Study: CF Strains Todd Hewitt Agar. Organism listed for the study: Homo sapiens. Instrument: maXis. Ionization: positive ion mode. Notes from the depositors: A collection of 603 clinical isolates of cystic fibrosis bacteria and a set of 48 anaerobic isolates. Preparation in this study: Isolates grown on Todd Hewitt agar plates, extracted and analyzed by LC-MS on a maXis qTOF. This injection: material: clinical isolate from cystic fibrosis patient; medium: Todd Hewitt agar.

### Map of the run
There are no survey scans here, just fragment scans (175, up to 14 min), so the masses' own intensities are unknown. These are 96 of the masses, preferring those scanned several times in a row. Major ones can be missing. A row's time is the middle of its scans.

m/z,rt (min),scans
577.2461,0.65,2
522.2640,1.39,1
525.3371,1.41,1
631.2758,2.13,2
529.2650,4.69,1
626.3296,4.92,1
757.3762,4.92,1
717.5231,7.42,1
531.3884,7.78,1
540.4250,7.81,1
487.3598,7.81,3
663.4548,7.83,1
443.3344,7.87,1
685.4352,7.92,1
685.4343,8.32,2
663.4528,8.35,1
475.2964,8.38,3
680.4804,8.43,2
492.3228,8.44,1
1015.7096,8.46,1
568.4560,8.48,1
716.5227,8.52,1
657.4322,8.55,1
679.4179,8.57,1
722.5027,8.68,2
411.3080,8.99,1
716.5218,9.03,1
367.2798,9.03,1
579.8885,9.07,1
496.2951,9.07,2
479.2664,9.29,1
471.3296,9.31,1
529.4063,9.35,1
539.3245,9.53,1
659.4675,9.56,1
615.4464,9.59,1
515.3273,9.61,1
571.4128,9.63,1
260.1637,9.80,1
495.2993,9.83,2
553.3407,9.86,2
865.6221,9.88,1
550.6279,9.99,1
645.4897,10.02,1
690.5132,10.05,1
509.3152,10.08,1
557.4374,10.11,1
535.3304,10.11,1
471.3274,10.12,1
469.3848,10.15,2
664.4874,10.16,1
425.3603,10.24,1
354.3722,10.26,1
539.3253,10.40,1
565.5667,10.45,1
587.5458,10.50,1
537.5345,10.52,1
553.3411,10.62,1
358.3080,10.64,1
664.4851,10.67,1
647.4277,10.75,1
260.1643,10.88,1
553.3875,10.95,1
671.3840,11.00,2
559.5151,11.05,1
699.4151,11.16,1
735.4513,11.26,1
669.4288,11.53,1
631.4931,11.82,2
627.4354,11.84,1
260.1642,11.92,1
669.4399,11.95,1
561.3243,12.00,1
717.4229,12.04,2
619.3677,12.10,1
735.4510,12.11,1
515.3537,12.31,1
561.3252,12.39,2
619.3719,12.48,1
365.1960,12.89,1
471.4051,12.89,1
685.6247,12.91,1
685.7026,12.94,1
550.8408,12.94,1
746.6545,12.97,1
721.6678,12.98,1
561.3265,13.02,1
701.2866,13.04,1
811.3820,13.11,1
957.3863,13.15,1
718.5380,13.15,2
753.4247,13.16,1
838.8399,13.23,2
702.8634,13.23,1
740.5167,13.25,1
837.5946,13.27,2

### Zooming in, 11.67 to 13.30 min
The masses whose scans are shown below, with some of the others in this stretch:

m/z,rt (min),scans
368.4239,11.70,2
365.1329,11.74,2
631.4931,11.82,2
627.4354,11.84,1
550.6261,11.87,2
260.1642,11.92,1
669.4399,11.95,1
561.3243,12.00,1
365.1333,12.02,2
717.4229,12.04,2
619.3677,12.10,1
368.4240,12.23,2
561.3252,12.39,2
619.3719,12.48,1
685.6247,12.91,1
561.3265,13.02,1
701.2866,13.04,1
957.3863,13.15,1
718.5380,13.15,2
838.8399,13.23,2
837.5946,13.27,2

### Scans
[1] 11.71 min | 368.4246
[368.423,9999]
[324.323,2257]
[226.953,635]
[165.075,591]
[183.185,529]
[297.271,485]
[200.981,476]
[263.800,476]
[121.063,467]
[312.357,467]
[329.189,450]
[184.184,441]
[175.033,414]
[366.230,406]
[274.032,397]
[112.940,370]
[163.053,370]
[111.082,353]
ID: Ion formula probably C25H54N+.

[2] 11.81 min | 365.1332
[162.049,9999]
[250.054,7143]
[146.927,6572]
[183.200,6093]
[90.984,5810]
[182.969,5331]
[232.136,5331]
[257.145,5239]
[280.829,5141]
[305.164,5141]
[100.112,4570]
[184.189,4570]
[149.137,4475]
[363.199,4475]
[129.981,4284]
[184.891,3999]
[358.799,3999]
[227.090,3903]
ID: Ion formula probably C20H22NaO5+. A better scan would help confirm this. Some main peaks are unassigned, so the spectrum may be mixed.

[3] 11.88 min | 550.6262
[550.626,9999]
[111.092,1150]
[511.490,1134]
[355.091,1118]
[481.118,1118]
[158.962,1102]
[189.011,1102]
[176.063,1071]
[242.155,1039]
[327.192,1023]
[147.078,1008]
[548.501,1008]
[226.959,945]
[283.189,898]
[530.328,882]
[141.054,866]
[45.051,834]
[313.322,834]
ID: Ion formula probably C38H80N+. A better scan would help confirm this.

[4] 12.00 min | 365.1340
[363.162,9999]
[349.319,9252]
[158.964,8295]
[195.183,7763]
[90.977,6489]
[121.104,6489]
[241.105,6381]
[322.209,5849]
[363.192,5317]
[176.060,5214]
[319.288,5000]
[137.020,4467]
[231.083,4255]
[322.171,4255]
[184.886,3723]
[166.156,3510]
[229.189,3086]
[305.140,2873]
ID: Ion formula probably C20H22NaO5+. A better scan would help confirm this. Some main peaks are unassigned, so the spectrum may be mixed.

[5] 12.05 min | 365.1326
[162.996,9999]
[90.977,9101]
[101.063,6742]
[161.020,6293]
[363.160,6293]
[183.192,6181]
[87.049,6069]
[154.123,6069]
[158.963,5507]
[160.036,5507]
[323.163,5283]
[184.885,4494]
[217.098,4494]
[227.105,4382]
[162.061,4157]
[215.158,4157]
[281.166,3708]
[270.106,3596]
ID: Ion formula probably C20H22NaO5+. A better scan would help confirm this. Some main peaks are unassigned, so the spectrum may be mixed.

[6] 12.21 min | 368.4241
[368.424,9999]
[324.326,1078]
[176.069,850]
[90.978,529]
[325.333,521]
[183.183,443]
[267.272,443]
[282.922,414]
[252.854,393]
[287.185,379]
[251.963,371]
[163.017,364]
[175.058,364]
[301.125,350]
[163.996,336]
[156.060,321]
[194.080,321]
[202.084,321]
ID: Ion formula probably C25H54N+. A better scan would help confirm this.

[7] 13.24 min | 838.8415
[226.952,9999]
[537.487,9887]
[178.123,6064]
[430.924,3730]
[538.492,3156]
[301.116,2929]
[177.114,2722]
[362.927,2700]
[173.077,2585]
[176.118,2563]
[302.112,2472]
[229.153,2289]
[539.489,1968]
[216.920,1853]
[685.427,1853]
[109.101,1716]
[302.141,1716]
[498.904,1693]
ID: Reads as salt cluster ion. A better scan would help confirm this. Estimated probability 0.68.

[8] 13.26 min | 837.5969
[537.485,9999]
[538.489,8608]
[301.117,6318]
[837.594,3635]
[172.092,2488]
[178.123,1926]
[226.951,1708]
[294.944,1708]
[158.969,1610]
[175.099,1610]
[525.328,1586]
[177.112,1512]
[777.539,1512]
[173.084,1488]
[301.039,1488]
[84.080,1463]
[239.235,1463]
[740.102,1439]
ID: Fragments with one fitting formula: 84.080 C5H10N+. Formula: undetermined. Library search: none.

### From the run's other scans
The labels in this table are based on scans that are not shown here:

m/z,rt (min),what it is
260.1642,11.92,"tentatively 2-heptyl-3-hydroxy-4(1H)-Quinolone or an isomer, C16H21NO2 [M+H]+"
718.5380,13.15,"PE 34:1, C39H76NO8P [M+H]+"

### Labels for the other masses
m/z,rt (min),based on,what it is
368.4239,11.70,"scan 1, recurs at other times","tentatively C25H54N+ (perhaps background, or a peak's tail)"
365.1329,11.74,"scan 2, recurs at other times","tentatively C20H22NaO5+ (the spectrum may be mixed) (perhaps background, or a peak's tail)"
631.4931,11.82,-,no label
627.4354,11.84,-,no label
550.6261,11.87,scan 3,tentatively C38H80N+
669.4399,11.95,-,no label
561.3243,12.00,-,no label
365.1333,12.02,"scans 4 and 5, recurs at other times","tentatively C20H22NaO5+ (the spectrum may be mixed) (perhaps background, or a peak's tail)"
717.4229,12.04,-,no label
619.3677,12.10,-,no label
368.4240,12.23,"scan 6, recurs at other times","tentatively C25H54N+ (perhaps background, or a peak's tail)"
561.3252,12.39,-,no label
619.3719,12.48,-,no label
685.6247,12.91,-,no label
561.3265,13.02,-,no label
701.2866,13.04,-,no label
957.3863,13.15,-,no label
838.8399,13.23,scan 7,probably a salt cluster ion
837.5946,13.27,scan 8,no label